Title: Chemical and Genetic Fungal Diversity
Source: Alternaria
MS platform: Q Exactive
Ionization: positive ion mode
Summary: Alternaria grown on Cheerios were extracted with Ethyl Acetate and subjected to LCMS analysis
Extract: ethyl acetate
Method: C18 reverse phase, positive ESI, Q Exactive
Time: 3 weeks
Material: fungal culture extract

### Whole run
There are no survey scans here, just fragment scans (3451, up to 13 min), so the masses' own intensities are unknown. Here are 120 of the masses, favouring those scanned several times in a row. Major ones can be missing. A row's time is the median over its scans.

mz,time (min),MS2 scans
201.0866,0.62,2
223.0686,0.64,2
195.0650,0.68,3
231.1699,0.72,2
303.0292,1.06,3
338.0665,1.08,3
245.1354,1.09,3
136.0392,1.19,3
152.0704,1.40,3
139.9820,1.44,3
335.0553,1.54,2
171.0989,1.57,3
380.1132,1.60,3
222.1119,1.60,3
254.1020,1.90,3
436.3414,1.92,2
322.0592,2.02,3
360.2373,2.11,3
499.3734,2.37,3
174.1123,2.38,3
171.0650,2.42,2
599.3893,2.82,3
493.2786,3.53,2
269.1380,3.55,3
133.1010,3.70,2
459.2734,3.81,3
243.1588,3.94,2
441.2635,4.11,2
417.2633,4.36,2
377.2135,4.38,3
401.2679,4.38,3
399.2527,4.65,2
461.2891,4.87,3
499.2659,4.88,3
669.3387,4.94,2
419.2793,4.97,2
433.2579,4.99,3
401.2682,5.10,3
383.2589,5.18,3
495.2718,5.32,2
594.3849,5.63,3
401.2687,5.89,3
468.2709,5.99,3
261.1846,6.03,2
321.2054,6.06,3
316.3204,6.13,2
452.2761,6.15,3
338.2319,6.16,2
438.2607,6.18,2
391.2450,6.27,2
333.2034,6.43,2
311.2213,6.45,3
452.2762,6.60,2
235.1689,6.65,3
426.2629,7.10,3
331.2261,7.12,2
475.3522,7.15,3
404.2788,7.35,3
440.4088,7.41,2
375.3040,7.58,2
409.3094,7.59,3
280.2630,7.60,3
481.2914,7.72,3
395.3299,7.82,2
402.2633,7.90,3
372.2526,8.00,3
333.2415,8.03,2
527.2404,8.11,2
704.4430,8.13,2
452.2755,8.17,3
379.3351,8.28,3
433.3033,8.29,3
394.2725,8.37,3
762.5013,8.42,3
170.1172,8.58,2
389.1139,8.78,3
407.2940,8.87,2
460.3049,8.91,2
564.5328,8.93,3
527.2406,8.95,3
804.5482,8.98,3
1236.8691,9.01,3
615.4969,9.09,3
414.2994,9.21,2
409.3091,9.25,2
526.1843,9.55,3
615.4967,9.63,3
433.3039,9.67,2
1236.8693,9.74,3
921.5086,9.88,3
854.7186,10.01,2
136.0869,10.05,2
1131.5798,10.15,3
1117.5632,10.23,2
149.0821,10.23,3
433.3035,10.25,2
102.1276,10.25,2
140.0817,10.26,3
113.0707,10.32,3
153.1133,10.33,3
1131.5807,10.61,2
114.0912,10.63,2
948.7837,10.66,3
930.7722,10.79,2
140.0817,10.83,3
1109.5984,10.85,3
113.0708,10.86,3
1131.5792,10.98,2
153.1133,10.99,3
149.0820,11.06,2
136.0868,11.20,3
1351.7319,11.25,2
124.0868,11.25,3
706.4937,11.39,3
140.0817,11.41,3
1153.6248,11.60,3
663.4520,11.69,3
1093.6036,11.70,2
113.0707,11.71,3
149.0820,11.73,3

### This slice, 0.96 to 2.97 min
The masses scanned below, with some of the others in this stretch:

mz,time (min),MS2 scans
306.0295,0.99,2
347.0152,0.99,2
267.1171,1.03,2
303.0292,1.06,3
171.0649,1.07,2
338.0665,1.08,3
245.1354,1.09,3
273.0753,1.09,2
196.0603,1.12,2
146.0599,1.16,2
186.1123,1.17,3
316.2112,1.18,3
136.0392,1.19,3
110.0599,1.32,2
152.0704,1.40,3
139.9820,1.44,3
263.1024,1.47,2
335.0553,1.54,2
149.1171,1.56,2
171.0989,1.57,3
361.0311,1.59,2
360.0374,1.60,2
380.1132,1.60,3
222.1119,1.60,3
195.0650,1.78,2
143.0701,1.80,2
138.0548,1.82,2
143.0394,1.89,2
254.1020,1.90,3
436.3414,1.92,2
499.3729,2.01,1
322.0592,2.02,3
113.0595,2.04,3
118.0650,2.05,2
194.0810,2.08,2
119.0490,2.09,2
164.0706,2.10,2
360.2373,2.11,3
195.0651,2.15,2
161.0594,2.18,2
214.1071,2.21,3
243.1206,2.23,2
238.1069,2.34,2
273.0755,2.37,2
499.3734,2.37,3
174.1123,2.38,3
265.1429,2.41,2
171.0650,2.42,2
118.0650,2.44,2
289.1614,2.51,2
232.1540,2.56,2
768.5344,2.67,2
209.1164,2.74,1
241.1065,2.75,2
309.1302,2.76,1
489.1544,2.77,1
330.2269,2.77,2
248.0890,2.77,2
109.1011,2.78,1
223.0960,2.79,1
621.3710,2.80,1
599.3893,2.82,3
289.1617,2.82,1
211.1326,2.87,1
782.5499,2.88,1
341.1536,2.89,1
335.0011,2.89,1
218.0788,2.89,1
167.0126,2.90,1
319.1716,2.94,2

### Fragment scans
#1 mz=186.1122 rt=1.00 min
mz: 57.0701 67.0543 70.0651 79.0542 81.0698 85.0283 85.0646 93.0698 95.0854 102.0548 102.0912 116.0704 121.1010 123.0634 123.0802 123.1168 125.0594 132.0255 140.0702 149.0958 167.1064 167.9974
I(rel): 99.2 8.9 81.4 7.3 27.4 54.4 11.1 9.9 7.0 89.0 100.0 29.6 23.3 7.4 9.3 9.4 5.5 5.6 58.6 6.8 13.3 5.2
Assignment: Ion C9H16NO3+, likely [M+H]+ of C9H15NO3; structure open.
Fragment ions:
  140.0702 C7H10NO2+ (C2H6O lost)
  125.0594 C7H9O2+ (C2H7NO lost)
  123.0802 C8H11O+ (CH5NO2 lost)
  116.0704 C5H10NO2+ (C4H6O lost)
  102.0912 C5H12NO+ (C4H4O2 lost)
  102.0548 C4H8NO2+ (C5H8O lost)
  95.0854 C7H11+ (C2H5NO3 lost)
  93.0698 C7H9+ (C2H7NO3 lost)
  85.0646 C5H9O+ (C4H7NO2 lost)
  85.0283 C4H5O2+ (C5H11NO lost)
  81.0698 C6H9+ (C3H7NO3 lost)
  79.0542 C6H7+ (C3H9NO3 lost)
  70.0651 C4H8N+ (C5H8O3 lost)
  67.0543 C5H7+ (C4H9NO3 lost)
  57.0701 C4H9+ (C5H7NO3 lost)

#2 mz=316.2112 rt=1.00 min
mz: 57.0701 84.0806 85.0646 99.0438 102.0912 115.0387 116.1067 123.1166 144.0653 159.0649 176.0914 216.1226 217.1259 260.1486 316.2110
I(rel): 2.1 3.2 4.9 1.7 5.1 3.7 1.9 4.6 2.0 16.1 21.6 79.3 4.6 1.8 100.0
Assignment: Tentatively COC(=O)CCC(=O)OCCN1C(C)(C)CC(O)CC1(C)C (C16H29NO5, [M+H]+).
Fragment ions:
  316.2110 C16H30NO5+ precursor
  216.1226 C10H18NO4+ (C6H12O lost)
  176.0914 C7H14NO4+ (C9H16O lost)
  159.0649 C7H11O4+ (C9H19NO lost)
  123.1166 C9H15+ (C7H15NO5 lost)
  115.0387 C5H7O3+
  102.0912 C5H12NO+
  85.0646 C5H9O+
Candidates for C16H29NO5 [M+H]+, with the chance of each:
  COC(=O)CCC(=O)OCCN1C(C)(C)CC(O)CC1(C)C, p=0.66
  C=C(CC(=O)OC)OOCCN1C(C)(C)CC(O)CC1(C)C, p=0.06
  COC(=O)CCC(=O)OCCN1C(C)(C)CCC(O)C1(C)C, p=0.03
  not listed, p=0.25

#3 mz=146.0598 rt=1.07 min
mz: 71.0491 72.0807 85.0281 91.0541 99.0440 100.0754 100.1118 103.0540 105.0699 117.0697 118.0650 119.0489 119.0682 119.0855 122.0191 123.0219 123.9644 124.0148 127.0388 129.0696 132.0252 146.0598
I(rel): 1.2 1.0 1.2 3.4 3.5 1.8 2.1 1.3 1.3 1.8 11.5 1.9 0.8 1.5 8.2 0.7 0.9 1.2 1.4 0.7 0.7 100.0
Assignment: Best ion formula, uncertain: C9H8NO+.

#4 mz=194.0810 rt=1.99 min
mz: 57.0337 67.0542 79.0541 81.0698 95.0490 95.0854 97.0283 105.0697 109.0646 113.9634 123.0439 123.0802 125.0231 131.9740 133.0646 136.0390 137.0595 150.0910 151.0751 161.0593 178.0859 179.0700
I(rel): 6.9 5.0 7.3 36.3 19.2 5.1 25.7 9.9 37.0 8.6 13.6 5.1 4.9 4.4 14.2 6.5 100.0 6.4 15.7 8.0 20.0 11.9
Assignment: Ion formula C10H12NO3+; adduct and structure open.
Fragment ions:
  151.0751 C9H11O2+ (HNCO lost)
  150.0910 C9H12NO+ (CO2 lost)
  137.0595 C8H9O2+ (C2H3NO lost)
  136.0390 C7H6NO2+ (C3H6O lost)
  133.0646 C9H9O+ (CH3NO2 lost)
  125.0231 C6H5O3+ (C4H7N lost)
  123.0802 C8H11O+ (C2HNO2 lost)
  123.0439 C7H7O2+ (C3H5NO lost)
  109.0646 C7H9O+ (C3H3NO2 lost)
  105.0697 C8H9+ (C2H3NO3 lost)
  97.0283 C5H5O2+ (C5H7NO lost)
  95.0854 C7H11+ (C3HNO3 lost)
  95.0490 C6H7O+ (C4H5NO2 lost)
  81.0698 C6H9+ (C4H3NO3 lost)
  79.0541 C6H7+ (C4H5NO3 lost)
  67.0542 C5H7+ (C5H5NO3 lost)
  57.0337 C3H5O+ (C7H7NO2 lost)

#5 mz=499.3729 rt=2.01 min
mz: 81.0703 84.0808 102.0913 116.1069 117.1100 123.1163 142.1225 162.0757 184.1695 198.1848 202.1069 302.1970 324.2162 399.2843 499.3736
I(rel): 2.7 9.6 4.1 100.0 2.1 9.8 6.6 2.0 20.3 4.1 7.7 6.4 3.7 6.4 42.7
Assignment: Ion C27H51N2O6+, likely [M+H]+ of C27H50N2O6; structure open.
Fragment ions:
  499.3736 C27H51N2O6+ precursor
  399.2843 C21H39N2O5+ (C6H12O lost)
  202.1069 C9H16NO4+
  198.1848 C12H24NO+
  184.1695 C11H22NO+
  142.1225 C8H16NO+
  123.1163 C9H15+
  116.1069 C6H14NO+
  102.0913 C5H12NO+
  84.0808 C5H10N+

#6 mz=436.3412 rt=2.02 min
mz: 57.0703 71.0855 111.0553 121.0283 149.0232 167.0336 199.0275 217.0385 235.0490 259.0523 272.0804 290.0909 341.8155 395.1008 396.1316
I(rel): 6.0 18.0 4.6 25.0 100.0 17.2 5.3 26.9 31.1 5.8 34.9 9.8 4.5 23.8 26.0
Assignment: Ion C26H46NO4+, likely [M+NH4]+ of C26H42O4; structure open. Class: Benzene and substituted derivatives.
Fragment ions:
  167.0336 C8H7O4+
  149.0232 C8H5O3+
  121.0283 C7H5O2+
  71.0855 C5H11+
  57.0703 C4H9+

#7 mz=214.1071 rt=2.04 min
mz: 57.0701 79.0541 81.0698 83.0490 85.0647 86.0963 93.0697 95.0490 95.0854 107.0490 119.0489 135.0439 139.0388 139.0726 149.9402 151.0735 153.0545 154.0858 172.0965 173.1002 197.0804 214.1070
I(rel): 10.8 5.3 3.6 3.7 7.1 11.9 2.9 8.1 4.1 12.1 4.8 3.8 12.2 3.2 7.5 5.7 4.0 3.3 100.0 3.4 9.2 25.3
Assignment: Ion formula C10H16NO4+; adduct and structure open.
Fragment ions:
  214.1070 C10H16NO4+ precursor
  197.0804 C10H13O4+ (NH3 lost)
  172.0965 C8H14NO3+ (C2H2O lost)
  153.0545 C8H9O3+ (C2H7NO lost)
  139.0388 C7H7O3+ (C3H9NO lost)
  119.0489 C8H7O+
  107.0490 C7H7O+ (C3H9NO3 lost)
  95.0854 C7H11+ (C3H5NO4 lost)
  95.0490 C6H7O+ (C4H9NO3 lost)
  86.0963 C5H12N+ (C5H4O4 lost)
  85.0647 C5H9O+ (C5H7NO3 lost)
  79.0541 C6H7+ (C4H9NO4 lost)
  57.0701 C4H9+ (C6H7NO4 lost)

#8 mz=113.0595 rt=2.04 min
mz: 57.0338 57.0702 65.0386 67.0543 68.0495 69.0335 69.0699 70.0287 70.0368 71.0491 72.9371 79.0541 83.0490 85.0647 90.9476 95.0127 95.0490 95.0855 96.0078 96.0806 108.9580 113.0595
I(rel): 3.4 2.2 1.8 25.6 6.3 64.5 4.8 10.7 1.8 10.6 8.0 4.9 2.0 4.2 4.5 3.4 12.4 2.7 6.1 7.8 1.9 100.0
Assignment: Ion formula C6H9O2+; adduct and structure open.
Fragment ions:
  113.0595 C6H9O2+ precursor
  95.0490 C6H7O+ (H2O lost)
  85.0647 C5H9O+ (CO lost)
  71.0491 C4H7O+ (C2H2O lost)
  69.0699 C5H9+ (CO2 lost)
  69.0335 C4H5O+ (C2H4O lost)
  67.0543 C5H7+ (CH2O2 lost)
  57.0338 C3H5O+ (C3H4O lost)
Candidates for C6H10O3 [M+H-H2O]+, with the chance of each:
  (Hydroxyethyl)methacrylate, C=C(C)C(=O)OCCO, p=0.14
  not listed, p=0.86

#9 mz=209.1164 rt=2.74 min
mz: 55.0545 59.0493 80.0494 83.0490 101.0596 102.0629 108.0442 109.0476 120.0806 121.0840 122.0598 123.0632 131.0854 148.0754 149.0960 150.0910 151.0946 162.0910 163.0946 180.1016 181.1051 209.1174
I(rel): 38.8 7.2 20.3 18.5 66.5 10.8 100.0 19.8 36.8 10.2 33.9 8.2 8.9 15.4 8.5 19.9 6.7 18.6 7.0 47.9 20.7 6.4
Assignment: By mass alone: 150.0910 C9H12NO+, 149.0960 C10H13O+, 131.0854 C10H11+, 101.0596 C5H9O2+, 83.0490 C5H7O+, 59.0493 C3H7O+, 55.0545 C4H7+. No confident formula. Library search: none.

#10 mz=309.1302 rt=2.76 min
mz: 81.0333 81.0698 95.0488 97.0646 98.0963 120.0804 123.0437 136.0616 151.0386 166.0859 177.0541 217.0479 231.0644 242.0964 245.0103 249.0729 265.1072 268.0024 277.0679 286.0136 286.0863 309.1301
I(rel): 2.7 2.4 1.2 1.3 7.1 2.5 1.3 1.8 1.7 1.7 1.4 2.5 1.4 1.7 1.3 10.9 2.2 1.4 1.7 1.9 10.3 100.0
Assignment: By mass alone: 136.0616 C5H6N5+, 123.0437 C7H7O2+, 120.0804 C8H10N+, 98.0963 C6H12N+, 97.0646 C6H9O+, 95.0488 C6H7O+, 81.0698 C6H9+, 81.0333 C5H5O+. No confident formula. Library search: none.

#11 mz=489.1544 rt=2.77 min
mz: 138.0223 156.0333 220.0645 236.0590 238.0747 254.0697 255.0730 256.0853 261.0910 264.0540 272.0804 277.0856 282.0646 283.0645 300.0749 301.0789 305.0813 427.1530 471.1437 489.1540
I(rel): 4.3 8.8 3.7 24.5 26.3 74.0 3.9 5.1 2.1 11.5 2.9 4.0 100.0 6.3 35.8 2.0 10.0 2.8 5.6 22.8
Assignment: No confident formula. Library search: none.

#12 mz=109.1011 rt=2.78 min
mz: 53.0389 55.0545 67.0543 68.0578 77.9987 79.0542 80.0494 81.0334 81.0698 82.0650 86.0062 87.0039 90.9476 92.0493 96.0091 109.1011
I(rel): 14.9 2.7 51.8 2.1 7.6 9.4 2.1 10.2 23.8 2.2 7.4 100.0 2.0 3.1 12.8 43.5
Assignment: Ion formula C8H13+; adduct and structure open.

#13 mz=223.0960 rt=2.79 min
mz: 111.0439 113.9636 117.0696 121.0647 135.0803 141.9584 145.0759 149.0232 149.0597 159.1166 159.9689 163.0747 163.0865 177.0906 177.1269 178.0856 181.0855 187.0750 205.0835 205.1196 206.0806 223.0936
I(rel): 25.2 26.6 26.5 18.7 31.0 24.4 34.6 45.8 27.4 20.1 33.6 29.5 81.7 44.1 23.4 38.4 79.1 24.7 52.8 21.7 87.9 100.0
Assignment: Mass differences fit 2 H2O to 187.0750, C2H2O to 181.0855, CH2O2 to 177.0906, C2H4O2 to 163.0747. By mass alone: 145.0759 C9H9N2+, 135.0803 C9H11O+, 121.0647 C8H9O+, 117.0696 C9H9+, 111.0439 C6H7O2+. No confident formula. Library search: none.

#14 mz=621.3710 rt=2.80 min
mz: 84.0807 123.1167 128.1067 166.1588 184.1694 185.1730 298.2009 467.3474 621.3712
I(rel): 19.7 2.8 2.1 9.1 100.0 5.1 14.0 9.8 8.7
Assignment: By mass alone: 166.1588 C11H20N+, 84.0807 C5H10N+. No confident formula. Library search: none.

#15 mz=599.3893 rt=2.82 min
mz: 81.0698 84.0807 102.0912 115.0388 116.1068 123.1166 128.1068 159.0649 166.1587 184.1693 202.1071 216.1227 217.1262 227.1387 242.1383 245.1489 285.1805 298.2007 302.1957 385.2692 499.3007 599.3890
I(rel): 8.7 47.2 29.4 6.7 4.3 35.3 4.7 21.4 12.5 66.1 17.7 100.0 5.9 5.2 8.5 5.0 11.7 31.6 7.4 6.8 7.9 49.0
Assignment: Best ion formula, uncertain: C31H55N2O9+.
Fragment ions:
  599.3890 C31H55N2O9+ precursor
  499.3007 C25H43N2O8+ (C6H12O lost)
  385.2692 C20H37N2O5+
  302.1957 C15H28NO5+
  298.2007 C16H28NO4+
  285.1805 C14H25N2O4+
  245.1489 C11H21N2O4+
  242.1383 C12H20NO4+
  227.1387 C11H19N2O3+
  216.1227 C10H18NO4+
  202.1071 C9H16NO4+
  184.1693 C11H22NO+
  166.1587 C11H20N+
  159.0649 C7H11O4+
  128.1068 C7H14NO+
  123.1166 C9H15+
  116.1068 C6H14NO+
  115.0388 C5H7O3+
  102.0912 C5H12NO+
  84.0807 C5H10N+
  81.0698 C6H9+

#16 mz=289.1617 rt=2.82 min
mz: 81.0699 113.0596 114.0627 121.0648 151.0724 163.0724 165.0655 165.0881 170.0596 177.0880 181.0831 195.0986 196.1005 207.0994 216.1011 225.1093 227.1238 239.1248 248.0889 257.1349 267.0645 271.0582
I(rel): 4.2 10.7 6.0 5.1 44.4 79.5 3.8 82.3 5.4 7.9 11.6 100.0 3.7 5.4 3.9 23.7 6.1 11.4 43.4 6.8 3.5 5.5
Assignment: Best ion formula, uncertain: C10H21N6O4+.

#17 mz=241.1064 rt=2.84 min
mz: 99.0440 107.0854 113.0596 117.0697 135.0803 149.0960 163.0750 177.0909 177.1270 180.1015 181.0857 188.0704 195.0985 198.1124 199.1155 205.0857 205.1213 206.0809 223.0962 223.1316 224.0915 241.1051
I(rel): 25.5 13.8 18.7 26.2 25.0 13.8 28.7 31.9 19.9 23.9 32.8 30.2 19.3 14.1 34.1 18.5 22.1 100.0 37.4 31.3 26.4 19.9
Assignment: Best ion formula, uncertain: C12H17O5+.
Fragment ions:
  241.1051 C12H17O5+ precursor
  223.0962 C12H15O4+ (H2O lost)
  205.0857 C12H13O3+ (2 H2O lost)
  181.0857 C10H13O3+ (C2H4O2 lost)
  177.0909 C11H13O2+ (CH2O2 + H2O lost)
  163.0750 C10H11O2+ (C2H6O3 lost)
  149.0960 C10H13O+ (C2H4O4 lost)
  135.0803 C9H11O+ (C3H6O4 lost)
  117.0697 C9H9+ (C3H8O5 lost)
  113.0596 C6H9O2+ (C6H8O3 lost)
  107.0854 C8H11+ (C4H6O5 lost)
  99.0440 C5H7O2+ (C7H10O3 lost)
Candidates for C12H16O5 [M+H]+, with the chance of each:
  2-carboxyethyl-5-furanpentanoic acid, O=C(O)CCCCc1ccc(CCC(=O)O)o1, p=0.08
  3,4-dimethyl-5-carboxyethyl-2-furanpropanoic acid, Cc1c(CCC(=O)O)oc(CCC(=O)O)c1C, p=0.04
  3-methyl-5-carboxypropyl-2-furanpropanoic acid, Cc1cc(CCCC(=O)O)oc1CCC(=O)O, p=0.03
  not listed, p=0.85

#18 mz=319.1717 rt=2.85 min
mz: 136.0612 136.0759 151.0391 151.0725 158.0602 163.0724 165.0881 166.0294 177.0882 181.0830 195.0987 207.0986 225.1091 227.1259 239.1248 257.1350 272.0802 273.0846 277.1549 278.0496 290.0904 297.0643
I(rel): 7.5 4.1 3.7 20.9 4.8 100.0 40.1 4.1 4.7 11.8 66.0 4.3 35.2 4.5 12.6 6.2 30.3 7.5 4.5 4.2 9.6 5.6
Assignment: Tentatively COCN(CO)c1nc(NCO)nc(N(COC)COC)n1 or a related isomer (C11H22N6O5, [M+H]+).
Fragment ions:
  257.1350 C9H17N6O3+ (C2H6O2 lost)
  239.1248 C9H15N6O2+
  225.1091 C8H13N6O2+
  207.0986 C8H11N6O+
  165.0881 C6H9N6+
  163.0724 C6H7N6+
  136.0759 C8H10NO+ (C3H13N5O4 lost)
  136.0612 C5H6N5+
Candidates for C11H22N6O5 [M+H]+, with the chance of each:
  COCN(CO)c1nc(NCO)nc(N(COC)COC)n1, p=0.30
  COCNc1nc(N(CO)COC)nc(N(CO)COC)n1, p=0.24
  not listed, p=0.46

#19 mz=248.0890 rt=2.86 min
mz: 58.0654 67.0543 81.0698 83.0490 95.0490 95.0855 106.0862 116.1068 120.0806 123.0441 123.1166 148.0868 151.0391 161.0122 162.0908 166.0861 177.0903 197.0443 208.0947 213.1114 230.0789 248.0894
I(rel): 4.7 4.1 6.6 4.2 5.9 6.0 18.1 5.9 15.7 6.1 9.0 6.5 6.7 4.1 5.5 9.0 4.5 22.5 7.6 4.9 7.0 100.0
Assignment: Ion C11H15NNaO4+, likely [M+Na]+ of C11H15NO4; structure open.
Fragment ions:
  248.0894 C11H15NNaO4+ precursor
  230.0789 C11H13NNaO3+ (H2O lost)
  177.0903 C11H13O2+ (H2NNaO2 lost)
  166.0861 C9H12NO2+ (C2H3NaO2 lost)
  162.0908 C10H12NO+ (CH3NaO3 lost)
  151.0391 C8H7O3+ (C3H8NNaO lost)
  123.1166 C9H15+ (C2NNaO4 lost)
  123.0441 C7H7O2+ (C4H8NNaO2 lost)
  120.0806 C8H10N+ (C3H5NaO4 lost)
  106.0862 C4H12NO2+ (C7H3NaO2 lost)
  95.0855 C7H11+ (C4H4NNaO4 lost)
  95.0490 C6H7O+ (C5H8NNaO3 lost)
  83.0490 C5H7O+ (C6H8NNaO3 lost)
  81.0698 C6H9+ (C5H6NNaO4 lost)
  67.0543 C5H7+ (C6H8NNaO4 lost)
  58.0654 C3H8N+ (C8H7NaO4 lost)

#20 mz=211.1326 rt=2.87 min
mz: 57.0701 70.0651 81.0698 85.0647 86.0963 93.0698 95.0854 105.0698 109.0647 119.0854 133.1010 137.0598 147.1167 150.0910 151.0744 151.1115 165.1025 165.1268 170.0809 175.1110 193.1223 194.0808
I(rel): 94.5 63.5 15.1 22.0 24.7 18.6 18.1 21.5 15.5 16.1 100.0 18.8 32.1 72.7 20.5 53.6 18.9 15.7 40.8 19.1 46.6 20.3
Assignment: Mass differences fit H2O to 193.1223, 2 H2O to 175.1110, C2H4O2 to 151.1115, CH2O2 + H2O to 147.1167. By mass alone: 165.1268 C11H17O+, 165.1025 C9H13N2O+, 151.1115 C10H15O+, 150.0910 C9H12NO+, 147.1167 C11H15+, 137.0598 C8H9O2+, 133.1010 C10H13+, 119.0854 C9H11+, 109.0647 C7H9O+, 105.0698 C8H9+, 95.0854 C7H11+, 93.0698 C7H9+, 86.0963 C5H12N+, 85.0647 C5H9O+, 81.0698 C6H9+, 57.0701 C4H9+. No confident formula. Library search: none.

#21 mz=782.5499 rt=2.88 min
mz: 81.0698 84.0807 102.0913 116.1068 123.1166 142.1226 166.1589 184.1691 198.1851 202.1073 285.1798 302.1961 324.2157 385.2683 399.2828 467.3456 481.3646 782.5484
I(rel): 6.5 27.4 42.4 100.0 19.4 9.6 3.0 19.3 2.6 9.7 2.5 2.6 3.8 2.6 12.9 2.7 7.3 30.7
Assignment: By mass alone: 142.1226 C8H16NO+, 123.1166 C9H15+, 116.1068 C6H14NO+, 102.0913 C5H12NO+, 84.0807 C5H10N+, 81.0698 C6H9+. No confident formula. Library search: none.

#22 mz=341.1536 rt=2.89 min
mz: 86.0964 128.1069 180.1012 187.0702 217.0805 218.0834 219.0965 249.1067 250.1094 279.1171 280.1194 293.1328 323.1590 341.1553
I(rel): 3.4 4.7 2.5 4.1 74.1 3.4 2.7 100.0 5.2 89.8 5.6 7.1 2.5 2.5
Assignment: Appears at about the same time as scan 18, and together they fit one molecule, C11H22N6O5, as [M+H]+ there and [M+Na]+ here. So this ion is probably C11H22N6NaO5+.
Fragment ions:
  341.1553 C11H22N6NaO5+ precursor
  293.1328 C10H18N6NaO3+ (CH4O2 lost)
  279.1171 C9H16N6NaO3+ (C2H6O2 lost)
  249.1067 C8H14N6NaO2+ (C3H8O3 lost)
  217.0805 C6H11N5O4+•
  128.1069 C7H14NO+
Candidates for C11H22N6O5 [M+Na]+, with the chance of each:
  COCNc1nc(N(CO)COC)nc(N(CO)COC)n1, p=0.20
  COCN(CO)c1nc(NCO)nc(N(COC)COC)n1, p=0.17
  not listed, p=0.63

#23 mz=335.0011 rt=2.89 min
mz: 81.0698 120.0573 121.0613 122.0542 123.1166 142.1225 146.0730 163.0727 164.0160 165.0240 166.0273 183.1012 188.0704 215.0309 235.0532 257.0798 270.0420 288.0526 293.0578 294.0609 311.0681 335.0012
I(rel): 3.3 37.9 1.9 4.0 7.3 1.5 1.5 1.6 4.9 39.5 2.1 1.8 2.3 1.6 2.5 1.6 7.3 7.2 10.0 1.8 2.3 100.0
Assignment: By mass alone: 123.1166 C9H15+, 81.0698 C6H9+. No confident formula. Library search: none.

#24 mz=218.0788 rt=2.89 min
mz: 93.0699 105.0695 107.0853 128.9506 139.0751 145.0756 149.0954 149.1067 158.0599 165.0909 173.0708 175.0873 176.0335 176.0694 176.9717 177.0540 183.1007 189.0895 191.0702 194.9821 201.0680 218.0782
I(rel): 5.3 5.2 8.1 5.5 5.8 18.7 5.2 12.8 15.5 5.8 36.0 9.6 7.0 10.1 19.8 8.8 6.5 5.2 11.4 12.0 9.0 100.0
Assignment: Best ion formula, uncertain: C10H13NNaO3+. This ion alone may not settle the call.

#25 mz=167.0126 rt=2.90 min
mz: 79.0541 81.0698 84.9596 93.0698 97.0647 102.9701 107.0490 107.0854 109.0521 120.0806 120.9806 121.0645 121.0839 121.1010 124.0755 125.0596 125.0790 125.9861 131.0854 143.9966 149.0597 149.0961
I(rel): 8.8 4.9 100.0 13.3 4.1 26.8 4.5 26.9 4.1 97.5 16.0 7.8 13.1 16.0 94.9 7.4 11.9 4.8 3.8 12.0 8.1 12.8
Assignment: Likely calcium adduct ion: CaC5H7N2O2+. A better scan would help confirm this.

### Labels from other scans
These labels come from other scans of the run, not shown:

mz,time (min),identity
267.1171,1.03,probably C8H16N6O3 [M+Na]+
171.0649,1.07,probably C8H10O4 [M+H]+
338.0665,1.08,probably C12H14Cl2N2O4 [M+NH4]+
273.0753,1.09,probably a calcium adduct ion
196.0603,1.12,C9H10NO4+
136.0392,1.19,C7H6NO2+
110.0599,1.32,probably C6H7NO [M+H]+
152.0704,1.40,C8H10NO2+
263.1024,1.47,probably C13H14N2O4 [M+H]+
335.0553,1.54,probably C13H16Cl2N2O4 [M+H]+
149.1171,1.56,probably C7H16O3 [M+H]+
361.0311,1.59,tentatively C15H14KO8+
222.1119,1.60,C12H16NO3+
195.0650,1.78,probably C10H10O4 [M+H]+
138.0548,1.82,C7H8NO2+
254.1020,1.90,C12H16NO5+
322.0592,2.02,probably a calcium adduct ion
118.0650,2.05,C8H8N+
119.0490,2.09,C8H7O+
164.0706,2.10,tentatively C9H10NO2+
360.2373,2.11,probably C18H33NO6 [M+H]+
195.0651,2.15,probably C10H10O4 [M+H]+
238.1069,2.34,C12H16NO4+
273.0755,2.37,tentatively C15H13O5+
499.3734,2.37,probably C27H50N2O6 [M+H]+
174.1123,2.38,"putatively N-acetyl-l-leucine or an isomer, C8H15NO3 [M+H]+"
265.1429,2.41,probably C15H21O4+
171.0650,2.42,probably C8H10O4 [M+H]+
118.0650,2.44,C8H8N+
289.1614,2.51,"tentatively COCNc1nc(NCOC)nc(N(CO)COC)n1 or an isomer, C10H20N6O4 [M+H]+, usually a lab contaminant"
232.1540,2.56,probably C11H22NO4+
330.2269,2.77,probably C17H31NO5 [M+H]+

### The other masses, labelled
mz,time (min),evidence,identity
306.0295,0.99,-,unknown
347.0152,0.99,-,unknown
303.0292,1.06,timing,probably [M+H-H2O]+ of the molecule that gives 338.0665 (C12H14Cl2N2O4)
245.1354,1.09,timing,probably [M+H]+ of the molecule that gives 267.1171 (C8H16N6O3)
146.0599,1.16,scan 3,tentatively C9H8NO+
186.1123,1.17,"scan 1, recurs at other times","probably C9H15NO3 [M+H]+ (perhaps background, or a peak's tail)"
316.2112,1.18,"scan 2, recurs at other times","tentatively COC(=O)CCC(=O)OCCN1C(C)(C)CC(O)CC1(C)C, C16H29NO5 [M+H]+, usually a lab contaminant (perhaps background, or a peak's tail)"
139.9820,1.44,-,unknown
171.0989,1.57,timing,probably [M+Na]+ of the molecule that gives 149.1171 (C7H16O3)
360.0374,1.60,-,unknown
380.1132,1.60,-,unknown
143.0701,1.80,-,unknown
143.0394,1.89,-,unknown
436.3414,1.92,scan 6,probably C26H42O4 [M+NH4]+
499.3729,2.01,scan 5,probably C27H50N2O6 [M+H]+
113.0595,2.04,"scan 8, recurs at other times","C6H9O2+ (perhaps background, or a peak's tail)"
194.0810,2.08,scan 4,C10H12NO3+
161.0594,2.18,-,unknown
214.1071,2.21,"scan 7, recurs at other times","C10H16NO4+ (perhaps background, or a peak's tail)"
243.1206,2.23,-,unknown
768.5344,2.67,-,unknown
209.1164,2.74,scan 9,unknown
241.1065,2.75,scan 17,tentatively C12H17O5+
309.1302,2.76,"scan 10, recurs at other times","unknown (perhaps background, or a peak's tail)"
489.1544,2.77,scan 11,unknown
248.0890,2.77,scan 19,probably C11H15NO4 [M+Na]+
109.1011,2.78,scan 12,probably C8H13+
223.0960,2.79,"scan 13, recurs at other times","unknown (perhaps background, or a peak's tail)"
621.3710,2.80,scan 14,unknown
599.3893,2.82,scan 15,tentatively C31H55N2O9+
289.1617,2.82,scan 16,tentatively C10H21N6O4+
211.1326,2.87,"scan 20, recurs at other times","unknown (perhaps background, or a peak's tail)"
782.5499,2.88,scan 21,unknown
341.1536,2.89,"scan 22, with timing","probably [M+Na]+ of the molecule that gives 319.1716 (tentatively COCN(CO)c1nc(NCO)nc(N(COC)COC)n1 or an isomer), usually a lab contaminant"
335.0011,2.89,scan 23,unknown
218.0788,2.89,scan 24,tentatively C10H13NNaO3+
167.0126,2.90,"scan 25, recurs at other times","probably a calcium adduct ion (perhaps background, or a peak's tail)"
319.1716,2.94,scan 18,"tentatively COCN(CO)c1nc(NCO)nc(N(COC)COC)n1 or an isomer, C11H22N6O5 [M+H]+, usually a lab contaminant"

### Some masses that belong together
- At 1.03 min, 2 masses probably come from one molecule, C8H16N6O3: 267.1171 [M+Na]+ and 245.1354 [M+H]+.
- At 1.08 min, 2 masses probably come from one molecule, C12H14Cl2N2O4: 338.0665 [M+NH4]+ and 303.0292 [M+H-H2O]+.
- At 1.56 min, 2 masses probably come from one molecule, C7H16O3: 149.1171 [M+H]+ and 171.0989 [M+Na]+.
- At 2.94 min, 2 masses probably come from one molecule, tentatively COCN(CO)c1nc(NCO)nc(N(COC)COC)n1 or an isomer (C11H22N6O5), usually a lab contaminant: 319.1716 [M+H]+ and 341.1536 [M+Na]+.